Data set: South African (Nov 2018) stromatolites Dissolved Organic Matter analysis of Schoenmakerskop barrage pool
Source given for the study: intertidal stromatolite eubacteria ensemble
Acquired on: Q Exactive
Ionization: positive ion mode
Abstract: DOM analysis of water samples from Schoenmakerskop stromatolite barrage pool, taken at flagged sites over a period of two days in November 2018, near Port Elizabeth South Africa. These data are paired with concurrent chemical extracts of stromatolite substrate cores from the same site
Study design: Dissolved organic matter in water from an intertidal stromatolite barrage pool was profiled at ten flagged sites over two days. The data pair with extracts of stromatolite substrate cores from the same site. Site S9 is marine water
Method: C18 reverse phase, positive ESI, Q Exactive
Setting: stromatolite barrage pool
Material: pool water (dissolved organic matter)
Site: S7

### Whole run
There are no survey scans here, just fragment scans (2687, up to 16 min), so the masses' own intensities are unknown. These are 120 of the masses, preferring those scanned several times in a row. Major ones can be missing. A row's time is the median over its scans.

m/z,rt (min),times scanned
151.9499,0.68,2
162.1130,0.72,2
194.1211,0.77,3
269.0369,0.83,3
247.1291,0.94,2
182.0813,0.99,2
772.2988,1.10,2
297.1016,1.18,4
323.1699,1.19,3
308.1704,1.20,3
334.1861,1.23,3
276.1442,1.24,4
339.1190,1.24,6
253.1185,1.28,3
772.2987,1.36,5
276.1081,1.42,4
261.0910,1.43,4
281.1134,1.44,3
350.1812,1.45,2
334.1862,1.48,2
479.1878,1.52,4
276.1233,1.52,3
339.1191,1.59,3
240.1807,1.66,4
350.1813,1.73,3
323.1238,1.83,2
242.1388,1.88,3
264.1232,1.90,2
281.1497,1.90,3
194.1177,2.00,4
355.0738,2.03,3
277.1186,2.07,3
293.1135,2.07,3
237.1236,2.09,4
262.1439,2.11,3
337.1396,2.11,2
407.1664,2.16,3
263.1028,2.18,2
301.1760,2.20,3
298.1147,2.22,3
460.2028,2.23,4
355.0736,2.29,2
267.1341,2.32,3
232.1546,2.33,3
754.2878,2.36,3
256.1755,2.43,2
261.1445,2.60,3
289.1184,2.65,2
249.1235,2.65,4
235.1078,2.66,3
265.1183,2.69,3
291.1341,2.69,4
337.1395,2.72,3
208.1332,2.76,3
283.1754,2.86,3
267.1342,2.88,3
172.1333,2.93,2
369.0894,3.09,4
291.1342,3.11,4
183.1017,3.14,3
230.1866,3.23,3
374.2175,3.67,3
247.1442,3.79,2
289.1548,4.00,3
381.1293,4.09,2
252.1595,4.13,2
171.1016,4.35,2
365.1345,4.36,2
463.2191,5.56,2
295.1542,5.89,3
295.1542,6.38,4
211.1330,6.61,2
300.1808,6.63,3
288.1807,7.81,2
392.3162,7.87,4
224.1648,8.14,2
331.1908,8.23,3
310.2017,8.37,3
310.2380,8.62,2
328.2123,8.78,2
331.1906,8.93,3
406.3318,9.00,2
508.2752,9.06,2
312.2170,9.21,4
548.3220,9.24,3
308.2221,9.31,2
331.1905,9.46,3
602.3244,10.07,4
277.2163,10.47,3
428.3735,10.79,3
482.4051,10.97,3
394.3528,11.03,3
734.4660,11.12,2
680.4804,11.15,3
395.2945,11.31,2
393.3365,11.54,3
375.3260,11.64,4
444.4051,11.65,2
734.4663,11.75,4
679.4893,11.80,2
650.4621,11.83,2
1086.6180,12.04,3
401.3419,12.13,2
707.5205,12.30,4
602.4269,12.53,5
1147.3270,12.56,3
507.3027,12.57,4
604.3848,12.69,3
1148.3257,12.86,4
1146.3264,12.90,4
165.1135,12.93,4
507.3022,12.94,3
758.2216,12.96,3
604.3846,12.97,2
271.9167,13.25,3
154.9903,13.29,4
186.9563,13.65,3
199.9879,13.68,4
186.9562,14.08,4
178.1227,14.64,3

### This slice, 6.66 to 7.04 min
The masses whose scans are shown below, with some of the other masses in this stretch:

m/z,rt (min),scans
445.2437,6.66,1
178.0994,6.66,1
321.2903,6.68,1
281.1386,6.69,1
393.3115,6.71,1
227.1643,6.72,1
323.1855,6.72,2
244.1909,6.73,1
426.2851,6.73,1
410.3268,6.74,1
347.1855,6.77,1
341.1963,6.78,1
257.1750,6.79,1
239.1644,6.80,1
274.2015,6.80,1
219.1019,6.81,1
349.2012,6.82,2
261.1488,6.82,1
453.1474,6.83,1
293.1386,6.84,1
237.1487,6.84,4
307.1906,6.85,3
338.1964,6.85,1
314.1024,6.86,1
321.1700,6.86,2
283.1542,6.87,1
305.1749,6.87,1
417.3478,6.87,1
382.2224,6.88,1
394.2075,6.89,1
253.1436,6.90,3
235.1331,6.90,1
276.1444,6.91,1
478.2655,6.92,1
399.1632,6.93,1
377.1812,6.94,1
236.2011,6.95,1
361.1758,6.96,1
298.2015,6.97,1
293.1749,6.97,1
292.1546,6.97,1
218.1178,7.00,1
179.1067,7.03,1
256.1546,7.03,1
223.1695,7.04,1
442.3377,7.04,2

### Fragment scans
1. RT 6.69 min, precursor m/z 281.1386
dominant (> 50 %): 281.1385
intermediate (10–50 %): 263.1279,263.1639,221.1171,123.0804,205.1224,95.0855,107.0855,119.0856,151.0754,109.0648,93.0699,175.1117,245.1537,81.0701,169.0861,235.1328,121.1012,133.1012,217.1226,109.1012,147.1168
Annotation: Likely formula C15H20O5 ([M+H]+, ion C15H21O5+). (p = 0.72).
Peak assignments: m/z 81.0701 C6H9+; m/z 93.0699 C7H9+; m/z 95.0855 C7H11+; m/z 107.0855 C8H11+; m/z 109.0648 C7H9O+; m/z 109.1012 C8H13+; m/z 119.0856 C9H11+; m/z 147.1168 C11H15+; m/z 151.0754 C9H11O2+; m/z 169.0861 C9H13O3+; m/z 175.1117 C12H15O+; m/z 205.1224 C13H17O2+ loss of C2H4O3; m/z 217.1226 C14H17O2+ loss of CH2O2 + H2O; m/z 221.1171 C13H17O3+ loss of C2H4O2; m/z 235.1328 C14H19O3+ loss of CH2O2; m/z 263.1279 C15H19O4+ loss of H2O; m/z 281.1385 precursor
Ranked candidates for C15H20O5 [M+H]+: Phaseic acid, CC(C=CC1(O)C2(C)COC1(C)CC(=O)C2)=CC(=O)O, p=19%; something else, p=81%

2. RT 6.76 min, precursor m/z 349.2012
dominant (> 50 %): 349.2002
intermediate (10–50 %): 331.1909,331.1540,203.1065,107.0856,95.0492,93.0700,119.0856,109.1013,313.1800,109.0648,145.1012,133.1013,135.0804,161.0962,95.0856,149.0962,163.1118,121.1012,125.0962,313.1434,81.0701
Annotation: Likely formula C20H28O5 ([M+H]+, ion C20H29O5+). (p = 0.83).
Peak assignments: m/z 81.0701 C6H9+; m/z 93.0700 C7H9+; m/z 95.0492 C6H7O+; m/z 95.0856 C7H11+; m/z 107.0856 C8H11+; m/z 109.0648 C7H9O+; m/z 109.1013 C8H13+; m/z 119.0856 C9H11+; m/z 125.0962 C8H13O+; m/z 149.0962 C10H13O+; m/z 161.0962 C11H13O+; m/z 163.1118 C11H15O+; m/z 203.1065 C13H15O2+; m/z 313.1800 C20H25O3+ loss of 2 H2O; m/z 331.1909 C20H27O4+ loss of H2O; m/z 349.2002 precursor

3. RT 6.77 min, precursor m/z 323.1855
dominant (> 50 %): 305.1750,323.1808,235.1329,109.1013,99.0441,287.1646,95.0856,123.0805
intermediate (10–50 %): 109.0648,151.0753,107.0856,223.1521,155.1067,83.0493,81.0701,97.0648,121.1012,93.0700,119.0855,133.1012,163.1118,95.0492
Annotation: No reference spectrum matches. No confident formula. Neutral losses: H2O to 305.1750, 2 H2O to 287.1646. Small ions: 163.1118 C11H15O+, 155.1067 C9H15O2+, 119.0855 C9H11+, 109.1013 C8H13+, 109.0648 C7H9O+, 107.0856 C8H11+, 99.0441 C5H7O2+, 97.0648 C6H9O+, 95.0856 C7H11+, 95.0492 C6H7O+, 93.0700 C7H9+, 83.0493 C5H7O+, 81.0701 C6H9+.

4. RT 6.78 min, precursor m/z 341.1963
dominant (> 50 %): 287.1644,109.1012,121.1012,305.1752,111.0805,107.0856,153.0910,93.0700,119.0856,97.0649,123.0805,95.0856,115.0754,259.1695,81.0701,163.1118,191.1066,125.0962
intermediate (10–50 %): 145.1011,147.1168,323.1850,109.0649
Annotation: Best ion formula, uncertain: C18H29O6+. (p = 0.81).
Peak assignments: m/z 81.0701 C6H9+; m/z 93.0700 C7H9+; m/z 95.0856 C7H11+; m/z 97.0649 C6H9O+; m/z 107.0856 C8H11+; m/z 109.0649 C7H9O+; m/z 109.1012 C8H13+; m/z 111.0805 C7H11O+; m/z 115.0754 C6H11O2+; m/z 119.0856 C9H11+; m/z 125.0962 C8H13O+; m/z 147.1168 C11H15+; m/z 153.0910 C9H13O2+; m/z 163.1118 C11H15O+; m/z 191.1066 C12H15O2+; m/z 259.1695 C17H23O2+; m/z 287.1644 C18H23O3+ loss of 3 H2O; m/z 305.1752 C18H25O4+ loss of 2 H2O; m/z 323.1850 C18H27O5+ loss of H2O

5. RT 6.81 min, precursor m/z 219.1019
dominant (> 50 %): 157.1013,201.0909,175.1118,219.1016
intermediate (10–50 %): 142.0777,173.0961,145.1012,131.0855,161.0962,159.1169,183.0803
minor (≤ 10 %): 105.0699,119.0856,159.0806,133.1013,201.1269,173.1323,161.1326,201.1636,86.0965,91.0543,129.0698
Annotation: The ion is C13H15O3+. (p = 1.00).
Peak assignments: m/z 91.0543 C7H7+; m/z 105.0699 C8H9+; m/z 119.0856 C9H11+; m/z 129.0698 C10H9+ loss of C3H6O3; m/z 131.0855 C10H11+ loss of C3H4O3; m/z 142.0777 C11H10+•; m/z 157.1013 C12H13+ loss of CH2O3; m/z 159.0806 C11H11O+ loss of C2H4O2; m/z 161.0962 C11H13O+ loss of C2H2O2; m/z 173.0961 C12H13O+ loss of CH2O2; m/z 175.1118 C12H15O+ loss of CO2; m/z 183.0803 C13H11O+ loss of 2 H2O; m/z 201.0909 C13H13O2+ loss of H2O; m/z 219.1016 precursor

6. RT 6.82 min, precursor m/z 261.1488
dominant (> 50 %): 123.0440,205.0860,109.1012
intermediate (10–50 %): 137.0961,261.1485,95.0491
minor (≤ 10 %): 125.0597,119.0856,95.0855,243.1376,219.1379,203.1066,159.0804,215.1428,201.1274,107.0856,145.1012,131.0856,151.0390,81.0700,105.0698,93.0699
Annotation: The ion is C16H21O3+. (p = 0.99).
Peak assignments: m/z 95.0491 C6H7O+; m/z 95.0855 C7H11+; m/z 109.1012 C8H13+; m/z 119.0856 C9H11+; m/z 123.0440 C7H7O2+; m/z 125.0597 C7H9O2+; m/z 137.0961 C9H13O+; m/z 205.0860 C12H13O3+ loss of C4H8; m/z 243.1376 C16H19O2+ loss of H2O; m/z 261.1485 precursor

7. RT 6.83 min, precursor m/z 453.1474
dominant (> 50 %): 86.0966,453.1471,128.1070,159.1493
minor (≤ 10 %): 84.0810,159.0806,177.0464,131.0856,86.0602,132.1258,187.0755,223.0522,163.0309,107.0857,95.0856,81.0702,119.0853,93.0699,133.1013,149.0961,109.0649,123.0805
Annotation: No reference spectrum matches. Ranked ion formulas (unconfirmed): C13H30N2O13P+ 0.11. Small ions: 159.1493 C8H19N2O+, 131.0856 C10H11+, 128.1070 C7H14NO+, 86.0966 C5H12N+, 86.0602 C4H8NO+, 84.0810 C5H10N+. Commonly read as 86.0966 (leucine or isoleucine immonium), though other structures fit.

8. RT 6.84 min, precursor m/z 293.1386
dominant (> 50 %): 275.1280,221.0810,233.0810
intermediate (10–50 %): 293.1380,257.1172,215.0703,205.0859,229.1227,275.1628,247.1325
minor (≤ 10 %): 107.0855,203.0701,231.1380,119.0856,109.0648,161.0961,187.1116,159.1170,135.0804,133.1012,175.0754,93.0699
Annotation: Likely formula C16H20O5 ([M+H]+, ion C16H21O5+). (p = 0.78).
Peak assignments: m/z 93.0699 C7H9+; m/z 107.0855 C8H11+; m/z 109.0648 C7H9O+; m/z 119.0856 C9H11+; m/z 159.1170 C12H15+; m/z 161.0961 C11H13O+; m/z 175.0754 C11H11O2+; m/z 187.1116 C13H15O+; m/z 203.0701 C12H11O3+ loss of C4H10O2; m/z 205.0859 C12H13O3+ loss of C4H8O2; m/z 215.0703 C13H11O3+; m/z 221.0810 C12H13O4+ loss of C4H8O; m/z 229.1227 C15H17O2+ loss of CH2O2 + H2O; m/z 231.1380 C15H19O2+ loss of CH2O3; m/z 233.0810 C13H13O4+ loss of C3H8O; m/z 247.1325 C15H19O3+ loss of CH2O2; m/z 257.1172 C16H17O3+ loss of 2 H2O; m/z 275.1280 C16H19O4+ loss of H2O; m/z 293.1380 precursor

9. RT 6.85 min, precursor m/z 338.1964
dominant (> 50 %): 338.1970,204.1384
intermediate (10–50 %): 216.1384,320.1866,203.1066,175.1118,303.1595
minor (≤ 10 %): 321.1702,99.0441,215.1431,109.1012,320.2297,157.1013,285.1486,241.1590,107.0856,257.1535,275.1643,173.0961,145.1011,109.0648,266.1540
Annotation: The ion is C18H28NO5+. (p = 1.00).
Peak assignments: m/z 99.0441 C5H7O2+; m/z 107.0856 C8H11+; m/z 109.0648 C7H9O+; m/z 109.1012 C8H13+; m/z 157.1013 C12H13+; m/z 173.0961 C12H13O+; m/z 175.1118 C12H15O+; m/z 203.1066 C13H15O2+; m/z 204.1384 C13H18NO+; m/z 215.1431 C15H19O+; m/z 216.1384 C14H18NO+; m/z 241.1590 C17H21O+; m/z 257.1535 C17H21O2+; m/z 266.1540 C18H20NO+; m/z 275.1643 C17H23O3+ loss of CH5NO2; m/z 285.1486 C18H21O3+ loss of 2 H2O + NH3; m/z 303.1595 C18H23O4+ loss of H2O + NH3; m/z 320.1866 C18H26NO4+ loss of H2O; m/z 321.1702 C18H25O5+ loss of NH3; m/z 338.1970 precursor

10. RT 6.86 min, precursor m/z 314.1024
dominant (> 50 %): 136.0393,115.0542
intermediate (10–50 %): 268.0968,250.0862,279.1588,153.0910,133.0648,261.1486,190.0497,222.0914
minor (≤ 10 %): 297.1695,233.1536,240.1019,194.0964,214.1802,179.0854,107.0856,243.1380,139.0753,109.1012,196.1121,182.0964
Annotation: Likely formula C17H15NO5 ([M+H]+, ion C17H16NO5+). (p = 0.95).
Peak assignments: m/z 107.0856 C8H11+; m/z 115.0542 C9H7+; m/z 133.0648 C9H9O+; m/z 136.0393 C7H6NO2+; m/z 139.0753 C8H11O2+; m/z 179.0854 C14H11+; m/z 190.0497 C10H8NO3+; m/z 194.0964 C14H12N+; m/z 222.0914 C15H12NO+ loss of C2H4O4; m/z 240.1019 C15H14NO2+ loss of C2H2O3; m/z 250.0862 C16H12NO2+ loss of CH2O2 + H2O; m/z 268.0968 C16H14NO3+ loss of CH2O2

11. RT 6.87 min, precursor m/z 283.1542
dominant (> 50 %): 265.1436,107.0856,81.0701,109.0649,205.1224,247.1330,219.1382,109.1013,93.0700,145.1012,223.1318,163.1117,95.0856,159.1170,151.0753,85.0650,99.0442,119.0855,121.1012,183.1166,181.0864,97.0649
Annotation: The ion is C15H23O5+. (p = 1.00).
Peak assignments: m/z 81.0701 C6H9+; m/z 85.0650 C5H9O+; m/z 93.0700 C7H9+; m/z 95.0856 C7H11+; m/z 97.0649 C6H9O+; m/z 99.0442 C5H7O2+; m/z 107.0856 C8H11+; m/z 109.0649 C7H9O+; m/z 109.1013 C8H13+; m/z 119.0855 C9H11+; m/z 151.0753 C9H11O2+; m/z 159.1170 C12H15+; m/z 163.1117 C11H15O+; m/z 181.0864 C10H13O3+; m/z 183.1166 C14H15+; m/z 205.1224 C13H17O2+ loss of C2H6O3; m/z 219.1382 C14H19O2+ loss of CH2O2 + H2O; m/z 247.1330 C15H19O3+ loss of 2 H2O; m/z 265.1436 C15H21O4+ loss of H2O

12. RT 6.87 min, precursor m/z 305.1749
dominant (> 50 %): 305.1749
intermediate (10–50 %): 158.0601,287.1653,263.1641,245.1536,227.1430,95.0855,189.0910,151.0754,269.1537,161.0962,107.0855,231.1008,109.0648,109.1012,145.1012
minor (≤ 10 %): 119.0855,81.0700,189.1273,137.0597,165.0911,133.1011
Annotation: The ion is C18H25O4+. This scan alone may not settle the call. (p = 0.98).
Peak assignments: m/z 81.0700 C6H9+; m/z 95.0855 C7H11+; m/z 107.0855 C8H11+; m/z 109.0648 C7H9O+; m/z 109.1012 C8H13+; m/z 119.0855 C9H11+; m/z 137.0597 C8H9O2+; m/z 151.0754 C9H11O2+; m/z 161.0962 C11H13O+; m/z 165.0911 C10H13O2+; m/z 189.0910 C12H13O2+; m/z 189.1273 C13H17O+; m/z 227.1430 C16H19O+ loss of C2H6O3; m/z 231.1008 C14H15O3+ loss of C4H10O; m/z 245.1536 C16H21O2+ loss of C2H4O2; m/z 263.1641 C16H23O3+ loss of C2H2O; m/z 269.1537 C18H21O2+ loss of 2 H2O; m/z 305.1749 precursor

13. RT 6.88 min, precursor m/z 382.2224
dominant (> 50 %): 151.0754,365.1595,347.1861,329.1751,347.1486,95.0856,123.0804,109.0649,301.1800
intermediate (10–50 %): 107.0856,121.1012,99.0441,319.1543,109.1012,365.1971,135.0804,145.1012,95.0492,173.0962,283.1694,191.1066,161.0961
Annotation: Likely formula C20H28O6 ([M+NH4]+, ion C20H32NO6+). (p = 0.94).
Peak assignments: m/z 95.0492 C6H7O+; m/z 95.0856 C7H11+; m/z 99.0441 C5H7O2+; m/z 107.0856 C8H11+; m/z 109.0649 C7H9O+; m/z 109.1012 C8H13+; m/z 151.0754 C9H11O2+; m/z 161.0961 C11H13O+; m/z 173.0962 C12H13O+; m/z 191.1066 C12H15O2+; m/z 283.1694 C19H23O2+; m/z 301.1800 C19H25O3+; m/z 319.1543 C18H23O5+; m/z 329.1751 C20H25O4+ loss of 2 H2O + NH3; m/z 347.1861 C20H27O5+ loss of H2O + NH3; m/z 365.1971 C20H29O6+ loss of NH3

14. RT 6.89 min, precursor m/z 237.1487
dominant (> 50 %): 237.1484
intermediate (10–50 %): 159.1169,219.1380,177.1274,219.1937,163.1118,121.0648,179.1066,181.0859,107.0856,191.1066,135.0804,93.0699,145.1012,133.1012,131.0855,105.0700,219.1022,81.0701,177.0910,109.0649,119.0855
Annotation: Likely formula C14H20O3 ([M+H]+, ion C14H21O3+). (p = 0.88).
Peak assignments: m/z 81.0701 C6H9+; m/z 93.0699 C7H9+; m/z 105.0700 C8H9+; m/z 107.0856 C8H11+; m/z 109.0649 C7H9O+; m/z 119.0855 C9H11+; m/z 121.0648 C8H9O+; m/z 131.0855 C10H11+; m/z 159.1169 C12H15+ loss of C2H6O3; m/z 163.1118 C11H15O+ loss of C3H6O2; m/z 177.0910 C11H13O2+ loss of C3H8O; m/z 177.1274 C12H17O+ loss of C2H4O2; m/z 179.1066 C11H15O2+ loss of C3H6O; m/z 181.0859 C10H13O3+ loss of C4H8; m/z 191.1066 C12H15O2+ loss of C2H6O; m/z 219.1380 C14H19O2+ loss of H2O; m/z 237.1484 precursor

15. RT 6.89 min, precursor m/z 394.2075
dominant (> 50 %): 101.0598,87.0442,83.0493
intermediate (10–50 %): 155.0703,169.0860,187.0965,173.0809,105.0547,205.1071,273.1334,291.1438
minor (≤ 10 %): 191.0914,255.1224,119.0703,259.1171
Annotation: Likely formula C17H28O9 ([M+NH4]+, ion C17H32NO9+). (p = 1.00). Class: Carboxylic acids and derivatives.
Peak assignments: m/z 83.0493 C5H7O+; m/z 87.0442 C4H7O2+; m/z 101.0598 C5H9O2+; m/z 105.0547 C4H9O3+; m/z 155.0703 C8H11O3+; m/z 169.0860 C9H13O3+; m/z 173.0809 C8H13O4+; m/z 187.0965 C9H15O4+; m/z 191.0914 C8H15O5+; m/z 205.1071 C9H17O5+; m/z 273.1334 C13H21O6+; m/z 291.1438 C13H23O7+
Ranked candidates for C17H28O9 [M+NH4]+: CCC(O)CC(=O)OC(C)CC(=O)OC(C)CC(=O)OC(C)CC(=O)O (in silico), p=9%; COC(=O)CC(C)OC(=O)CC(C)OC(=O)CC(C)OC(=O)CC(C)O (in silico), p=3%; something else, p=88%

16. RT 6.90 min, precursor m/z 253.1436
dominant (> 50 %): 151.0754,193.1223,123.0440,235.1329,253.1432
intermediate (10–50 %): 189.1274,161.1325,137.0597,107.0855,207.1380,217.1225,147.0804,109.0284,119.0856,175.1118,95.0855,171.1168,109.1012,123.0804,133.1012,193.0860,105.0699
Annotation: Likely formula C14H20O4 ([M+H]+, ion C14H21O4+). (p = 0.79).
Peak assignments: m/z 95.0855 C7H11+; m/z 105.0699 C8H9+; m/z 107.0855 C8H11+; m/z 109.0284 C6H5O2+; m/z 109.1012 C8H13+; m/z 119.0856 C9H11+; m/z 123.0440 C7H7O2+; m/z 137.0597 C8H9O2+; m/z 147.0804 C10H11O+; m/z 151.0754 C9H11O2+; m/z 161.1325 C12H17+ loss of C2H4O4; m/z 171.1168 C13H15+; m/z 175.1118 C12H15O+ loss of C2H6O3; m/z 189.1274 C13H17O+ loss of CH2O2 + H2O; m/z 193.0860 C11H13O3+ loss of C3H8O; m/z 193.1223 C12H17O2+ loss of C2H4O2; m/z 207.1380 C13H19O2+ loss of CH2O2; m/z 217.1225 C14H17O2+ loss of 2 H2O; m/z 235.1329 C14H19O3+ loss of H2O; m/z 253.1432 precursor

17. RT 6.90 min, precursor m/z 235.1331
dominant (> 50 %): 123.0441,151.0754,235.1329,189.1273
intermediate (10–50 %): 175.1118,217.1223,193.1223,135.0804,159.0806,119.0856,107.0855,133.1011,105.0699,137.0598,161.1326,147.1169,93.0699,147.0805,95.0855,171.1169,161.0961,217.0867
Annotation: The ion is C14H19O3+. (p = 1.00).
Peak assignments: m/z 93.0699 C7H9+; m/z 95.0855 C7H11+; m/z 105.0699 C8H9+; m/z 107.0855 C8H11+; m/z 119.0856 C9H11+; m/z 123.0441 C7H7O2+; m/z 137.0598 C8H9O2+ loss of C6H10O; m/z 147.0805 C10H11O+ loss of C4H8O2; m/z 147.1169 C11H15+ loss of C3H4O3; m/z 151.0754 C9H11O2+ loss of C5H8O; m/z 159.0806 C11H11O+ loss of C3H8O2; m/z 161.0961 C11H13O+ loss of C3H6O2; m/z 161.1326 C12H17+ loss of C2H2O3; m/z 171.1169 C13H15+ loss of CH2O2 + H2O; m/z 175.1118 C12H15O+ loss of C2H4O2; m/z 189.1273 C13H17O+ loss of CH2O2; m/z 193.1223 C12H17O2+ loss of C2H2O; m/z 217.1223 C14H17O2+ loss of H2O; m/z 235.1329 precursor

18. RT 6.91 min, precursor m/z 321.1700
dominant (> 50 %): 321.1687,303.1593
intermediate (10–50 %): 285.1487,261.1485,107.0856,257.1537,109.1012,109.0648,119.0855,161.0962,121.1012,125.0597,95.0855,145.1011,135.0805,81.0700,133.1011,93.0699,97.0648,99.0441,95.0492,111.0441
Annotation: Likely formula C18H24O5 ([M+H]+, ion C18H25O5+). (p = 0.87).
Peak assignments: m/z 81.0700 C6H9+; m/z 93.0699 C7H9+; m/z 95.0492 C6H7O+; m/z 95.0855 C7H11+; m/z 97.0648 C6H9O+; m/z 99.0441 C5H7O2+; m/z 107.0856 C8H11+; m/z 109.0648 C7H9O+; m/z 109.1012 C8H13+; m/z 111.0441 C6H7O2+; m/z 119.0855 C9H11+; m/z 125.0597 C7H9O2+; m/z 161.0962 C11H13O+; m/z 257.1537 C17H21O2+ loss of CH2O2 + H2O; m/z 261.1485 C16H21O3+ loss of C2H4O2; m/z 285.1487 C18H21O3+ loss of 2 H2O; m/z 303.1593 C18H23O4+ loss of H2O; m/z 321.1687 precursor

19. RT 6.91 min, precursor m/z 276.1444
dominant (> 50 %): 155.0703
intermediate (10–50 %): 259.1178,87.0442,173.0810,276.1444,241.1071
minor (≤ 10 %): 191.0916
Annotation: The ion is C12H22NO6+. (p = 1.00).
Peak assignments: m/z 87.0442 C4H7O2+; m/z 155.0703 C8H11O3+; m/z 173.0810 C8H13O4+; m/z 241.1071 C12H17O5+ loss of H2O + NH3; m/z 259.1178 C12H19O6+ loss of NH3; m/z 276.1444 precursor

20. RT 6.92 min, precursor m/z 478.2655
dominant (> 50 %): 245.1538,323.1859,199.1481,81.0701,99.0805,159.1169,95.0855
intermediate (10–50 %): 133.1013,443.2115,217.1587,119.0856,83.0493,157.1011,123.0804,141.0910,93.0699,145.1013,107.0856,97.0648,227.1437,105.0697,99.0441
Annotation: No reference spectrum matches. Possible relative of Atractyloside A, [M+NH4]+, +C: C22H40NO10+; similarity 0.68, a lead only. Ranked ion formulas (unconfirmed): C22H40NO10+ 0.74. If right, neutral C22H36O10, [M+NH4]+. If C22H40NO10+: assigned product ions: 245.1538 C16H21O2+, 227.1437 C16H19O+, 217.1587 C15H21O+, 199.1481 C15H19+, 159.1169 C12H15+, 157.1011 C12H13+, 141.0910 C8H13O2+, 119.0856 C9H11+, 107.0856 C8H11+, 105.0697 C8H9+, 99.0805 C6H11O+, 99.0441 C5H7O2+, 97.0648 C6H9O+, 95.0855 C7H11+, 93.0699 C7H9+, 83.0493 C5H7O+, 81.0701 C6H9+.

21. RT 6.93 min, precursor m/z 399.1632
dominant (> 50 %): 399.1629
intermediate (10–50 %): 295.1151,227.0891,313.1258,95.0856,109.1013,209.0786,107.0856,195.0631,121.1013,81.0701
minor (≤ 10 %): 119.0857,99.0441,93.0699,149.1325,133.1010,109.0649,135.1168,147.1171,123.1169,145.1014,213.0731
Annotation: Appears at about the same time as scan 15, and the two masses fit one molecule, C17H28O9, as [M+NH4]+ there and [M+Na]+ here. So this ion is probably C17H28NaO9+.
Peak assignments: m/z 81.0701 C6H9+; m/z 93.0699 C7H9+; m/z 95.0856 C7H11+; m/z 99.0441 C5H7O2+; m/z 107.0856 C8H11+; m/z 109.0649 C7H9O+; m/z 109.1013 C8H13+; m/z 119.0857 C9H11+; m/z 123.1169 C9H15+; m/z 135.1168 C10H15+; m/z 147.1171 C11H15+; m/z 149.1325 C11H17+; m/z 195.0631 C8H12NaO4+; m/z 209.0786 C9H14NaO4+; m/z 213.0731 C8H14NaO5+; m/z 227.0891 C9H16NaO5+; m/z 295.1151 C13H20NaO6+; m/z 313.1258 C13H22NaO7+ loss of C4H6O2; m/z 399.1629 precursor
Ranked candidates for C17H28O9 [M+Na]+: COC(=O)CC(C)OC(=O)CC(C)OC(=O)CC(C)OC(=O)CC(C)O (in silico), p=10%; something else, p=90%

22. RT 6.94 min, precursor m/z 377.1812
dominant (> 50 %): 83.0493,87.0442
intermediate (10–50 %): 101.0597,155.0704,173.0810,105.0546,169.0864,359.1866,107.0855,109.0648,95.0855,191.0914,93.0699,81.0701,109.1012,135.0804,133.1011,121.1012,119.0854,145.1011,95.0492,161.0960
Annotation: Elutes with scan 15, and the two masses fit one molecule, C17H28O9, as [M+NH4]+ there and [M+H]+ here. That would make the ion C17H29O9+.
Peak assignments: m/z 81.0701 C6H9+; m/z 83.0493 C5H7O+; m/z 87.0442 C4H7O2+; m/z 93.0699 C7H9+; m/z 95.0492 C6H7O+; m/z 95.0855 C7H11+; m/z 101.0597 C5H9O2+; m/z 105.0546 C4H9O3+; m/z 107.0855 C8H11+; m/z 109.0648 C7H9O+; m/z 109.1012 C8H13+; m/z 119.0854 C9H11+; m/z 155.0704 C8H11O3+; m/z 161.0960 C11H13O+; m/z 169.0864 C9H13O3+; m/z 173.0810 C8H13O4+; m/z 191.0914 C8H15O5+

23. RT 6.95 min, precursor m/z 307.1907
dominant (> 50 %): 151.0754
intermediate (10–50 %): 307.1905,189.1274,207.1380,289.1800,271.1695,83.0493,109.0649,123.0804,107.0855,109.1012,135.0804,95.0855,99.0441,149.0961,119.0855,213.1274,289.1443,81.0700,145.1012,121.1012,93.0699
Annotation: The ion is C18H27O4+. (p = 0.96).
Peak assignments: m/z 81.0700 C6H9+; m/z 83.0493 C5H7O+; m/z 93.0699 C7H9+; m/z 95.0855 C7H11+; m/z 99.0441 C5H7O2+; m/z 107.0855 C8H11+; m/z 109.0649 C7H9O+; m/z 109.1012 C8H13+; m/z 119.0855 C9H11+; m/z 149.0961 C10H13O+; m/z 151.0754 C9H11O2+; m/z 189.1274 C13H17O+; m/z 207.1380 C13H19O2+; m/z 213.1274 C15H17O+; m/z 271.1695 C18H23O2+ loss of 2 H2O; m/z 289.1800 C18H25O3+ loss of H2O; m/z 307.1905 precursor

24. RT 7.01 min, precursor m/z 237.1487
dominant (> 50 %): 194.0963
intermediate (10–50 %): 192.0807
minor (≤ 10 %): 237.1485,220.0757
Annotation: The ion is C14H21O3+. This scan alone may not settle the call. Some main peaks are unassigned, so the spectrum may be mixed.

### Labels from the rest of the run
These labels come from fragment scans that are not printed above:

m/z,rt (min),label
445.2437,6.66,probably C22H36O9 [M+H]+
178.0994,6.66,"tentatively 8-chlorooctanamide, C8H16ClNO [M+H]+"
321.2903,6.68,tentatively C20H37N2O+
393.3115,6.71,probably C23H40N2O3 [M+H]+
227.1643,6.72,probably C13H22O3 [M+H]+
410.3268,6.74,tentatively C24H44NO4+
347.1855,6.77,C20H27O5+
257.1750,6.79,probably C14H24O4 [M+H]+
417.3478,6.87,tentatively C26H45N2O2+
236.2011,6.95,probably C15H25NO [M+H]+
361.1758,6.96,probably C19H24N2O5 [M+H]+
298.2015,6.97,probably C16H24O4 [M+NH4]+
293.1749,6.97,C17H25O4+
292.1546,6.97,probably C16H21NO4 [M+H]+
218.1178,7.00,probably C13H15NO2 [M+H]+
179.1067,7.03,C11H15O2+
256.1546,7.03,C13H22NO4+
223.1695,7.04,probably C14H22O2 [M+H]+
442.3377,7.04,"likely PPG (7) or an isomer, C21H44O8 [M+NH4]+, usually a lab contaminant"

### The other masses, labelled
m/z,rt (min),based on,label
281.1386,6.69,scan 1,probably C15H20O5 [M+H]+
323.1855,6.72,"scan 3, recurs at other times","unlabelled (perhaps background, or a peak's tail)"
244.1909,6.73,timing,probably [M+NH4]+ of the molecule that gives 227.1643 (C13H22O3)
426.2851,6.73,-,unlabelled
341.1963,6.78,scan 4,tentatively C18H29O6+
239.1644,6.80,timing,probably [M+H-H2O]+ of the molecule that gives 257.1750 (C14H24O4)
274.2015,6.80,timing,probably [M+NH4]+ of the molecule that gives 257.1750 (C14H24O4)
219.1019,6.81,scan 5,C13H15O3+
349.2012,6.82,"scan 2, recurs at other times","probably C20H28O5 [M+H]+ (perhaps background, or a peak's tail)"
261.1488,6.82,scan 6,C16H21O3+
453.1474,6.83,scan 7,unlabelled
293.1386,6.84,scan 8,probably C16H20O5 [M+H]+
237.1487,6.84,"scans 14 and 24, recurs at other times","probably C14H20O3 [M+H]+ (perhaps background, or a peak's tail)"
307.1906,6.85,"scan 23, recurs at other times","C18H27O4+ (perhaps background, or a peak's tail)"
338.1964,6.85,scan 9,C18H28NO5+
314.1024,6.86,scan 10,probably C17H15NO5 [M+H]+
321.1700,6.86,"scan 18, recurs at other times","probably C18H24O5 [M+H]+ (perhaps background, or a peak's tail)"
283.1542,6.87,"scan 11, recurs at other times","C15H23O5+ (perhaps background, or a peak's tail)"
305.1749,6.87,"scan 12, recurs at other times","probably C18H25O4+ (perhaps background, or a peak's tail)"
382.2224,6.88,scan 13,probably C20H28O6 [M+NH4]+
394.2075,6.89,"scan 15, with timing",probably [M+NH4]+ of the molecule that gives 377.1812 (C17H28O9)
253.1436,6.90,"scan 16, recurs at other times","probably C14H20O4 [M+H]+ (perhaps background, or a peak's tail)"
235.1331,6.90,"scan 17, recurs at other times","C14H19O3+ (perhaps background, or a peak's tail)"
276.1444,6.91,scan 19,C12H22NO6+
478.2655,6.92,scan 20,unlabelled
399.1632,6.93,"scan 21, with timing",probably [M+Na]+ of the molecule that gives 377.1812 (C17H28O9)
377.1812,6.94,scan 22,probably C17H28O9 [M+H]+

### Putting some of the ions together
- At 6.72 min, 2 masses probably come from one molecule, C13H22O3: 227.1643 [M+H]+ and 244.1909 [M+NH4]+.
- At 6.79 min, 3 masses probably come from one molecule, C14H24O4: 257.1750 [M+H]+, 274.2015 [M+NH4]+ and 239.1644 [M+H-H2O]+.
- At 6.94 min, 3 masses probably come from one molecule, C17H28O9: 377.1812 [M+H]+, 399.1632 [M+Na]+ and 394.2075 [M+NH4]+.